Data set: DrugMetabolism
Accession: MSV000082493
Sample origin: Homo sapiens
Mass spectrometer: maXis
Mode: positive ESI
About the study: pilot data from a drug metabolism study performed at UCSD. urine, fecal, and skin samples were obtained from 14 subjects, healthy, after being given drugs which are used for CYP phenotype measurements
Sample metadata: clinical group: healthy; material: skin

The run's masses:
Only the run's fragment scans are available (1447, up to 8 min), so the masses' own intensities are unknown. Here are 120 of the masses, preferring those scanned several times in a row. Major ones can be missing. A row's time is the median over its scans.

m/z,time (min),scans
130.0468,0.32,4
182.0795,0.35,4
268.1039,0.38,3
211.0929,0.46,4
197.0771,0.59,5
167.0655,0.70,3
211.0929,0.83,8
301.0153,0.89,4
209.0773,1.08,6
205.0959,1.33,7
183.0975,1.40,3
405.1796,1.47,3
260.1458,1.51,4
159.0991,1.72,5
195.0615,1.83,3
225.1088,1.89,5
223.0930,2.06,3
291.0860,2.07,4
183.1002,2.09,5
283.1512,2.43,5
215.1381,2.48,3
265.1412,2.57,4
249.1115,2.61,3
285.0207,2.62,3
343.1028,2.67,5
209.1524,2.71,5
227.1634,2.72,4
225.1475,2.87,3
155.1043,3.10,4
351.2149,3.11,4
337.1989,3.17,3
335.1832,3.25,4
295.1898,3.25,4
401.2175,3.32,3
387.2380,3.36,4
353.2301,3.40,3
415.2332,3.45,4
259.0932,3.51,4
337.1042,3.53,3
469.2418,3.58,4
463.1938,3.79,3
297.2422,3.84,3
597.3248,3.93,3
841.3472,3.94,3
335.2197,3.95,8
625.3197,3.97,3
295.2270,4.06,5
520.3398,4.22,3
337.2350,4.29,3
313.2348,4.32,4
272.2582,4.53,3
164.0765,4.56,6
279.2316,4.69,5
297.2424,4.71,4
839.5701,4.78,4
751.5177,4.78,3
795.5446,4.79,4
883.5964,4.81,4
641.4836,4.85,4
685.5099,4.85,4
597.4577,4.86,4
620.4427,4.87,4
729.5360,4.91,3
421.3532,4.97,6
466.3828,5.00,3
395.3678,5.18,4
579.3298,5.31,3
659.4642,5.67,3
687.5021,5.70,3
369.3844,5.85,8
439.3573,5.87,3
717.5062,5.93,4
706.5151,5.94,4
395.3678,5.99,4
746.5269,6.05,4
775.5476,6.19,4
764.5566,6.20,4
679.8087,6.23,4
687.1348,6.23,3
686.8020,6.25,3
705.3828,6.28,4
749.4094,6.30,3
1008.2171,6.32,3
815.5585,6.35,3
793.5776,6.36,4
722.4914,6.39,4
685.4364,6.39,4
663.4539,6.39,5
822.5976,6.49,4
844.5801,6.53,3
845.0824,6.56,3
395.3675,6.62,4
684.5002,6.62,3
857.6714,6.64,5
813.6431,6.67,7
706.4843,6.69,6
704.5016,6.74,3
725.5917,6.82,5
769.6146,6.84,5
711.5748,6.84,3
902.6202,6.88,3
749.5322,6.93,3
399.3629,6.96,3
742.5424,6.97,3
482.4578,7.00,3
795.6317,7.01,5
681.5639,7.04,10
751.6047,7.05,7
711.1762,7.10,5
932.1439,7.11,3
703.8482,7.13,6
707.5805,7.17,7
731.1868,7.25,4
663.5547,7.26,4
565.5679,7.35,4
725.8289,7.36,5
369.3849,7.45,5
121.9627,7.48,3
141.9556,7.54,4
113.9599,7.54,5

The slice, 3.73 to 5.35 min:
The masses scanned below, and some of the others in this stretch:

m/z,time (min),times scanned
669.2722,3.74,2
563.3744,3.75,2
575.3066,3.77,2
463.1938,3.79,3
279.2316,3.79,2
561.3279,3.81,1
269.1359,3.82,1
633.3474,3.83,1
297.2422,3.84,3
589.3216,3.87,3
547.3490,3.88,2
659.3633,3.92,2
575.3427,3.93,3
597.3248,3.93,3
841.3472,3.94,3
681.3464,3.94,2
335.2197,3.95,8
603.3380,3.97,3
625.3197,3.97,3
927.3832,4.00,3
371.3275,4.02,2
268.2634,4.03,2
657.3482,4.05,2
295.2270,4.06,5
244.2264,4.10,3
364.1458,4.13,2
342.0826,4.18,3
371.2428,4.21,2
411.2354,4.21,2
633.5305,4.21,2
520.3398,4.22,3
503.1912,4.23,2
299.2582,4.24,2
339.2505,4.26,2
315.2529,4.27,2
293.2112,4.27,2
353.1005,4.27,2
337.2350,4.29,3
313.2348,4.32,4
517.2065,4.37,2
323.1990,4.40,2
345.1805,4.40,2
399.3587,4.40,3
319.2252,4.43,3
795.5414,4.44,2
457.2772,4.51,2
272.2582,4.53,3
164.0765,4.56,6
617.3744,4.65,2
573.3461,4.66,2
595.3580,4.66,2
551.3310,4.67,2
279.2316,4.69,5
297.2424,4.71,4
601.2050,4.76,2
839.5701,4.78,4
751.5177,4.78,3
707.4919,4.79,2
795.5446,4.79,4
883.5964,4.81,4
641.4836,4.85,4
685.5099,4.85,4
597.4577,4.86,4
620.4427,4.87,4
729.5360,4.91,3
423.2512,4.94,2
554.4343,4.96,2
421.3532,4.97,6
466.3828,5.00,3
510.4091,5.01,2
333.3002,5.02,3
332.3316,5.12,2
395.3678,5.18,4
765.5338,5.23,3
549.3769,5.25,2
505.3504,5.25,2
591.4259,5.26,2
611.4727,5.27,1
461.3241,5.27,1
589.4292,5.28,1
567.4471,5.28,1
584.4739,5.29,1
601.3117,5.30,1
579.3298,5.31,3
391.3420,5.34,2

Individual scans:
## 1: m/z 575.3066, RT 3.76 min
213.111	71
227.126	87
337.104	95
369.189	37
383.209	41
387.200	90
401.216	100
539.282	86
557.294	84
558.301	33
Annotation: Losses from the precursor: H2O to 557.294, 2 H2O to 539.282. Tentative composition C28H47O12+.

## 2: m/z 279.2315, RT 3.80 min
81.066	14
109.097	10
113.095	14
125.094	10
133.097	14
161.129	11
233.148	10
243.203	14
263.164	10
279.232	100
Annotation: The ion is C18H31O2+. A better scan would help confirm this.

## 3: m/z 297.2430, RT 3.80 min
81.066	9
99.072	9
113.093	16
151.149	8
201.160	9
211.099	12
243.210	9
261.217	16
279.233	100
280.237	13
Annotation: Peaks explained: 279.233 C18H31O2+, 243.210 C18H27+, 151.149 C11H19+. The ion is C18H33O3+. Confidence 0.98.

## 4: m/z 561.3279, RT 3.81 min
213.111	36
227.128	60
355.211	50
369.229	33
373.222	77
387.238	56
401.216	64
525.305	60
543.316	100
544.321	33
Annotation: Losses from the precursor: H2O to 543.316, 2 H2O to 525.305. Fragment formulas: 543.316 C28H47O10+, 373.222 C19H33O7+. Tentative composition C28H49O11+.

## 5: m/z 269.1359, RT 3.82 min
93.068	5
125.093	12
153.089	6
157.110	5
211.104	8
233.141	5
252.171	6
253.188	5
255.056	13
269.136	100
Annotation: The ion is C14H21O5+. A better scan would help confirm this.

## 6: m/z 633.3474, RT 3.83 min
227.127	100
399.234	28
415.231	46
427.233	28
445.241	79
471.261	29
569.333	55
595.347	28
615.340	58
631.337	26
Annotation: Losses from the precursor: CH2O2 + H2O to 569.333. Formula candidates: C32H49N4O9+, score 0.13. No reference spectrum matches.

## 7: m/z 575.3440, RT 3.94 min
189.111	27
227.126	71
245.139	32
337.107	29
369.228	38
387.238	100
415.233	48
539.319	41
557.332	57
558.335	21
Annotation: Fragments: 387.238 C20H35O7+, 227.126 C12H19O4+. C29H51O11+; most likely C29H50O11 as [M+H]+. No structure assigned. Confidence 0.93.

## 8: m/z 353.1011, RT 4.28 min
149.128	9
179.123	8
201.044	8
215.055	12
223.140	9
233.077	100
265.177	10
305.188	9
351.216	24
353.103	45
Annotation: C18H18NaO6+; most likely C18H18O6 as [M+Na]+. No structure assigned. A better scan would help confirm this. Confidence 0.91.
Candidates for C18H18O6 [M+Na]+, with the chance of each:
  4-(2-hydroxybenzoyl)oxybutyl 2-hydroxybenzoate, O=C(OCCCCOC(=O)c1ccccc1O)c1ccccc1O (in silico), p=14%
  3-(2-hydroxybenzoyl)oxybutyl 2-hydroxybenzoate, CC(CCOC(=O)c1ccccc1O)OC(=O)c1ccccc1O, p=5%
  something else, p=81%

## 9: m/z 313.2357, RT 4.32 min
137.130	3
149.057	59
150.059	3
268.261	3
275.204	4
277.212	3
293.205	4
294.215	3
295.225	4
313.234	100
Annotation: The ion is C18H33O4+. A better scan would help confirm this.

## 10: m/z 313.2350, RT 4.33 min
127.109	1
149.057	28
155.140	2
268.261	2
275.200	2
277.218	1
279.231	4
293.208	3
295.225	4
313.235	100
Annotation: Losses from the precursor: H2O to 295.225. The ion is C18H33O4+. A better scan would help confirm this.

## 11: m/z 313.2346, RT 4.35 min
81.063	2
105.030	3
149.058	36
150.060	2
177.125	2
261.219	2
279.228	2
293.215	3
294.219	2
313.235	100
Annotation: C18H33O4+; most likely C18H32O4 as [M+H]+. No structure assigned. A better scan would help confirm this. Confidence 0.76.

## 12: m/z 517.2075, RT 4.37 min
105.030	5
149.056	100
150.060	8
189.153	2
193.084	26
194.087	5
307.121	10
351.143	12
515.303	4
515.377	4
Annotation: Tentative composition C27H33O10+. Another ion of the same compound would help confirm this. Much of the strong signal is not assigned to this ion.

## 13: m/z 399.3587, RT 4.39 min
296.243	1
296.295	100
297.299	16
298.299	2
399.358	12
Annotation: [M+H]+ of C23H46N2O3; probably pendecamaine, CCCCCCCCCCCCCCCC(=O)NCCC[N+](C)(C)CC(=O)[O-] or a near isomer. Confidence 0.80.

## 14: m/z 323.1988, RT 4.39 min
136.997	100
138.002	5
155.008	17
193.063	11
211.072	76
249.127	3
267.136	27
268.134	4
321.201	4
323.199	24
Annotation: Losses from the precursor: C4H8 to 267.136. C15H32O5P+; most likely C15H31O5P as [M+H]+. No structure assigned. A better scan would help confirm this. Confidence 0.74.

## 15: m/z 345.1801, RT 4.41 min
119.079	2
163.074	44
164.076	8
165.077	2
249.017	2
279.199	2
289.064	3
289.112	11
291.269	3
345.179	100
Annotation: Comes out with scan 14, and together they fit one molecule, C15H31O5P, as [M+H]+ there and [M+Na]+ here. From this scan alone: Tentative composition C19H25N2O4+. Confidence 0.54.

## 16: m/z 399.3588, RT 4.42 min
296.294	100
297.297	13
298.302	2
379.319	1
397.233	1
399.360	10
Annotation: [M+H]+ of C23H46N2O3; probably pendecamaine, CCCCCCCCCCCCCCCC(=O)NCCC[N+](C)(C)CC(=O)[O-] or a near isomer. Confidence 0.80.

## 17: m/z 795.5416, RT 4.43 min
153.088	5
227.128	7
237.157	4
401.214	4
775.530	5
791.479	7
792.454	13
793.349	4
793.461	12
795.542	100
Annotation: The ion is C39H80NaO14+. Another ion of the same compound would help confirm this.

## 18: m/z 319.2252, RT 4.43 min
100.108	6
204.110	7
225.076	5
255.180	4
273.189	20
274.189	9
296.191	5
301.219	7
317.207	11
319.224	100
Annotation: Tentative composition C20H31O3+. A better scan would help confirm this.

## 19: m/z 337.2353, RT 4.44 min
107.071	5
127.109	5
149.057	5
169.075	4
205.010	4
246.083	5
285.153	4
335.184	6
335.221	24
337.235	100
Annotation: Tentative composition C18H34NaO4+. A better scan would help confirm this.

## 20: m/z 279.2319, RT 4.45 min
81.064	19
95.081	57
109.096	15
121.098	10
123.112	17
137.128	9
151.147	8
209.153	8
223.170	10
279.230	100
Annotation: Losses from the precursor: C4H8 to 223.170. Peaks explained: 223.170 C14H23O2+, 209.153 C13H21O2+, 151.147 C11H19+. The ion is C18H31O2+. Much of the strong signal is not assigned to this ion.

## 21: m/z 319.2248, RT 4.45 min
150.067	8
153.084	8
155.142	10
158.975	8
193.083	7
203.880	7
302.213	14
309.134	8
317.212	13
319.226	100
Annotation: Tentative composition C18H32NaO3+. A better scan would help confirm this.

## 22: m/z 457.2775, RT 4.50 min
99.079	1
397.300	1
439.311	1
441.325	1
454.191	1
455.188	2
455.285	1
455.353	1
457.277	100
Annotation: Tentative composition C22H42NaO8+. Another ion of the same compound would help confirm this.

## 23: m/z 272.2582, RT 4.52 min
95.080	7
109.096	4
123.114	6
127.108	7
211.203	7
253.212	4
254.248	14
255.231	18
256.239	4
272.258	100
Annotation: Losses from the precursor: NH3 to 255.231, H2O to 254.248. Fragment formulas: 255.231 C16H31O2+, 254.248 C16H32NO+, 211.203 C14H27O+. [M+H]+ of C16H33NO2; a weak lead is Myristoyl Ethanolamide, CCCCCCCCCCCCCC(=O)NCCO or something close to it. Confidence 0.58.
Candidates for C16H33NO2 [M+H]+, with the chance of each:
  Myristoyl Ethanolamide, CCCCCCCCCCCCCC(=O)NCCO, p=43%
  something else, p=57%

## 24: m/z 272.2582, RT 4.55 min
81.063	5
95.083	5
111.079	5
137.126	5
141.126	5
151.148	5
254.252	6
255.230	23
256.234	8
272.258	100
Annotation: Fragments: 255.230 C16H31O2+, 141.126 C9H17O+, 111.079 C7H11O+. The ion is C16H34NO2+. Confidence 0.96.

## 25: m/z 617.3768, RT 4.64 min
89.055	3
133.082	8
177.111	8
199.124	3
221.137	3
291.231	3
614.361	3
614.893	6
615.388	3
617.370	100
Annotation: Tentative composition C28H57O14+.

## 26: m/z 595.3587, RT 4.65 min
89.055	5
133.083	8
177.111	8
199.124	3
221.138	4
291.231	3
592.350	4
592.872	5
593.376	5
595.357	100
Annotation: No confident formula. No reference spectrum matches.

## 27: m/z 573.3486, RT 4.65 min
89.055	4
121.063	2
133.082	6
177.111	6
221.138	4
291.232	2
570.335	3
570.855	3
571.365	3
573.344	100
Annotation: No confident formula. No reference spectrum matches.

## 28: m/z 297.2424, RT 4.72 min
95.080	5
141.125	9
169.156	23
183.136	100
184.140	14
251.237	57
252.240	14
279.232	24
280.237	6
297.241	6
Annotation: Assigned product ions: 279.232 C18H31O2+, 251.237 C17H31O+, 183.136 C11H19O2+. C18H33O3+; most likely C18H32O3 as [M+H]+. No structure assigned. Confidence 0.90.

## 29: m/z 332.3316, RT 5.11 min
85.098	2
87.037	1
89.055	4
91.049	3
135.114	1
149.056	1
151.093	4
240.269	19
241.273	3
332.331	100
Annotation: Benzyl-dimethyl-tetradecylammonium, CCCCCCCCCCCCCC[N+](C)(C)Cc1ccccc1 or a close isomer (C23H42N, [M]+). Confidence 0.93. Likely class: Benzene and substituted derivatives.

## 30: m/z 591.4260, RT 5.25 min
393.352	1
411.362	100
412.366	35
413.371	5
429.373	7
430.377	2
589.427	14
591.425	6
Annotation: Fragments: 429.373 C29H49O2+, 411.362 C29H47O+. C35H59O7+; most likely C35H58O7 as [M+H]+. No structure assigned. Confidence 0.95.
Candidates for C35H58O7 [M+H]+, with the chance of each:
  CCC(CCC(C)C1CCC2C3C(=O)C=C4CC(OC5OC(CO)C(O)C(O)C5O)CCC4(C)C3CCC12C)C(C)C, p=47%
  something else, p=53%

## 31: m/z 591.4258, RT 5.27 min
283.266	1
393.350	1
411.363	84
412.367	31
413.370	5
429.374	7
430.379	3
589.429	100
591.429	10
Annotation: Losses from the precursor: C6H12O6 to 411.363. C35H59O7+; most likely C35H58O7 as [M+H]+. No structure assigned. Confidence 0.93.
Candidates for C35H58O7 [M+H]+, with the chance of each:
  CCC(CCC(C)C1CCC2C3C(=O)C=C4CC(OC5OC(CO)C(O)C(O)C5O)CCC4(C)C3CCC12C)C(C)C, p=47%
  something else, p=53%

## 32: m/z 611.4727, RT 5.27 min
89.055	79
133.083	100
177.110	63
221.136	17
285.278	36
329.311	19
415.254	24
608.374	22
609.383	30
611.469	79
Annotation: Tentative composition C32H67O10+. A better scan would help confirm this. Much of the strong signal is not assigned to this ion.

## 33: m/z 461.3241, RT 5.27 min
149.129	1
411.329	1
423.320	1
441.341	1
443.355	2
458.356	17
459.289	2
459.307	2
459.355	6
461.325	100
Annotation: Tentative composition C28H45O5+. A better scan would help confirm this.

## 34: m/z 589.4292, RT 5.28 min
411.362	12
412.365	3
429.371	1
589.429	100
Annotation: C30H62NaO9+; most likely C30H62O9 as [M+Na]+. No structure assigned. Another ion of the same compound would help confirm this. Confidence 0.74.

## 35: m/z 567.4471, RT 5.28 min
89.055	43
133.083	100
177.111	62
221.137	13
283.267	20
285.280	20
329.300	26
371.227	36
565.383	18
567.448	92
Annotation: Elutes with scan 34, and together they fit one molecule, C30H62O9, as [M+Na]+ there and [M+H]+ here. The ion is then C30H63O9+.

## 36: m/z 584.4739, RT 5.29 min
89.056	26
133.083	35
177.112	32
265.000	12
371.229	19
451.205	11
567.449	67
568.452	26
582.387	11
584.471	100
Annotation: Comes out with scan 34, and the two masses fit one molecule, C30H62O9, as [M+Na]+ there and [M+NH4]+ here. Losses from the precursor: NH3 to 567.449. Peaks explained: 567.449 C30H63O9+, 371.229 C16H35O9+, 177.112 C8H17O4+. [M+NH4]+ of C30H62O9; probably CCCCCCCCCCCCCCOCCOCCOCCOCCOCCOCCOCCOCCO or a near isomer.

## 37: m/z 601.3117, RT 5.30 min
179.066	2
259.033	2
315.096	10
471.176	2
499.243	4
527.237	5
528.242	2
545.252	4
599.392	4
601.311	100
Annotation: C28H51NaO10P+; most likely C28H51O10P as [M+Na]+. No structure assigned. A better scan would help confirm this. Confidence 0.78.

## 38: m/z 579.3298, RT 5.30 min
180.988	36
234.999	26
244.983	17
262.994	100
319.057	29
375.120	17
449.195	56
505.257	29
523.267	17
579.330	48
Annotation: Elutes with scan 37, and together they fit one molecule, C28H51O10P, as [M+Na]+ there and [M+H]+ here. The ion is then C28H52O10P+.

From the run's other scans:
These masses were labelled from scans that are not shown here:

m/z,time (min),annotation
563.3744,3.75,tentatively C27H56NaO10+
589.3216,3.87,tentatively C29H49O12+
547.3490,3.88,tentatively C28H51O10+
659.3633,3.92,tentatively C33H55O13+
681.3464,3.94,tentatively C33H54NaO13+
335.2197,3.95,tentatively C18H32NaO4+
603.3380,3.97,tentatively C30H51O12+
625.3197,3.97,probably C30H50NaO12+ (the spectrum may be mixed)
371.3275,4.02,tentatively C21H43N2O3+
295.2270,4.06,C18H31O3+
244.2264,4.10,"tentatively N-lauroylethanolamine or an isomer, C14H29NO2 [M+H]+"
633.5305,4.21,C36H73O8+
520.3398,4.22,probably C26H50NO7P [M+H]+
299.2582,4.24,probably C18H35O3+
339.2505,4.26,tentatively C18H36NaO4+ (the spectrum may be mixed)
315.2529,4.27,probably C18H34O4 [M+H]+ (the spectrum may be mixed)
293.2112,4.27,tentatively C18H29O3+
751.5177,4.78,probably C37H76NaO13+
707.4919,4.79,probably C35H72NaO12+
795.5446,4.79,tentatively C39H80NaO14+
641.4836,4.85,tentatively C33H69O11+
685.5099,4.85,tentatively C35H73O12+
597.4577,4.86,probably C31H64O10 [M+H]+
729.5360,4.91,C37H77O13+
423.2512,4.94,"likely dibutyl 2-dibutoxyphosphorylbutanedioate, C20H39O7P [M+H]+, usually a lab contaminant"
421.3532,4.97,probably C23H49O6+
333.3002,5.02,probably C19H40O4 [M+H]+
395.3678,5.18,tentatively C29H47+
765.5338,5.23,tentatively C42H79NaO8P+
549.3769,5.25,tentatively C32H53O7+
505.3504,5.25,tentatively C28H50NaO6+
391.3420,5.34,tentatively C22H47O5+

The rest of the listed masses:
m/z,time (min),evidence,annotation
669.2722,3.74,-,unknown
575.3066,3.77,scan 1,tentatively C28H47O12+
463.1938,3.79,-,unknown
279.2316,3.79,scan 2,probably C18H31O2+
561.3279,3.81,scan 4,tentatively C28H49O11+
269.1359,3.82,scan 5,probably C14H21O5+
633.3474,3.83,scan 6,unknown
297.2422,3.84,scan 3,C18H33O3+
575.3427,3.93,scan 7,probably C29H50O11 [M+H]+
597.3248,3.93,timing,probably [M+Na]+ of the molecule that gives 575.3427 (C29H50O11)
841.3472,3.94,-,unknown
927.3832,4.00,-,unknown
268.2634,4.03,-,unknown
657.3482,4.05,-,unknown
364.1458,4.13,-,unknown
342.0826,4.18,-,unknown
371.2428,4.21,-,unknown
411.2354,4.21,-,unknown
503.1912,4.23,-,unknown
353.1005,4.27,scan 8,probably C18H18O6 [M+Na]+
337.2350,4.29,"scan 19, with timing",probably [M+Na]+ of the molecule that gives 315.2529 (C18H34O4)
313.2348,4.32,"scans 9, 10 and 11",probably C18H32O4 [M+H]+
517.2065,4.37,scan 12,tentatively C27H33O10+ (the spectrum may be mixed)
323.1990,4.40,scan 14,probably C15H31O5P [M+H]+
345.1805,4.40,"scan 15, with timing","tentatively C19H25N2O4+, though it may just be [M+Na]+ of the molecule that gives 323.1990 (C15H31O5P)"
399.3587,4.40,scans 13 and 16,"likely pendecamaine or an isomer, C23H46N2O3 [M+H]+, usually a lab contaminant"
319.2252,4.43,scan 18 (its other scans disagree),tentatively C20H31O3+
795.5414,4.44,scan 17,probably C39H80NaO14+
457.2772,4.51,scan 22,tentatively C22H42NaO8+
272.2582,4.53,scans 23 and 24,"tentatively Myristoyl Ethanolamide or an isomer, C16H33NO2 [M+H]+"
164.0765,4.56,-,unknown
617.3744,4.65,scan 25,"tentatively C28H57O14+, in a PEG-type series, so probably a contaminant"
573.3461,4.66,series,"probably an ethoxylated polymer, in a series 44.026 Da apart in neutral mass"
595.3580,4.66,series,"probably an ethoxylated polymer, in a series 44.026 Da apart in neutral mass"
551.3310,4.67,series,"probably an ethoxylated polymer, in a series 44.026 Da apart in neutral mass"
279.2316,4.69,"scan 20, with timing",probably [M+H-H2O]+ of the molecule that gives 297.2424 (C18H32O3)
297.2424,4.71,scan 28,probably C18H32O3 [M+H]+
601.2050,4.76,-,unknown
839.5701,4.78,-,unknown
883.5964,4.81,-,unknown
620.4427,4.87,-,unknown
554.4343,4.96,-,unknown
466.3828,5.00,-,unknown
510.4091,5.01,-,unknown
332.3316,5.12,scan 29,"Benzyl-dimethyl-tetradecylammonium or an isomer, C23H42N [M]+, usually a lab contaminant"
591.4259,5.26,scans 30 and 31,probably C35H58O7 [M+H]+
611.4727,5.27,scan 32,tentatively C32H67O10+ (the spectrum may be mixed)
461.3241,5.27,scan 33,tentatively C28H45O5+
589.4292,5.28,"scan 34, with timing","probably [M+Na]+ of the molecule that gives 584.4739 (likely CCCCCCCCCCCCCCOCCOCCOCCOCCOCCOCCOCCOCCO or an isomer), usually a lab contaminant"
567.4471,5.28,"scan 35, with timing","probably [M+H]+ of the molecule that gives 584.4739 (likely CCCCCCCCCCCCCCOCCOCCOCCOCCOCCOCCOCCOCCO or an isomer), usually a lab contaminant"
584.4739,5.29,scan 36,"likely CCCCCCCCCCCCCCOCCOCCOCCOCCOCCOCCOCCOCCO or an isomer, C30H62O9 [M+NH4]+, usually a lab contaminant"
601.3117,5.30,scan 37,probably C28H51O10P [M+Na]+
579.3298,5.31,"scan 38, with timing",probably [M+H]+ of the molecule that gives 601.3117 (C28H51O10P)

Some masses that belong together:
- At 3.93 min, 2 masses probably come from one molecule, C29H50O11: 575.3427 [M+H]+ and 597.3248 [M+Na]+.
- At 4.27 min, 2 masses probably come from one molecule, C18H34O4: 315.2529 [M+H]+ and 337.2350 [M+Na]+.
- At 4.71 min, 2 masses probably come from one molecule, C18H32O3: 297.2424 [M+H]+ and 279.2316 [M+H-H2O]+.
- At 5.29 min, 3 masses probably come from one molecule, likely CCCCCCCCCCCCCCOCCOCCOCCOCCOCCOCCOCCOCCO or an isomer (C30H62O9), usually a lab contaminant: 584.4739 [M+NH4]+, 567.4471 [M+H]+ and 589.4292 [M+Na]+.
- At 5.30 min, 2 masses probably come from one molecule, C28H51O10P: 601.3117 [M+Na]+ and 579.3298 [M+H]+.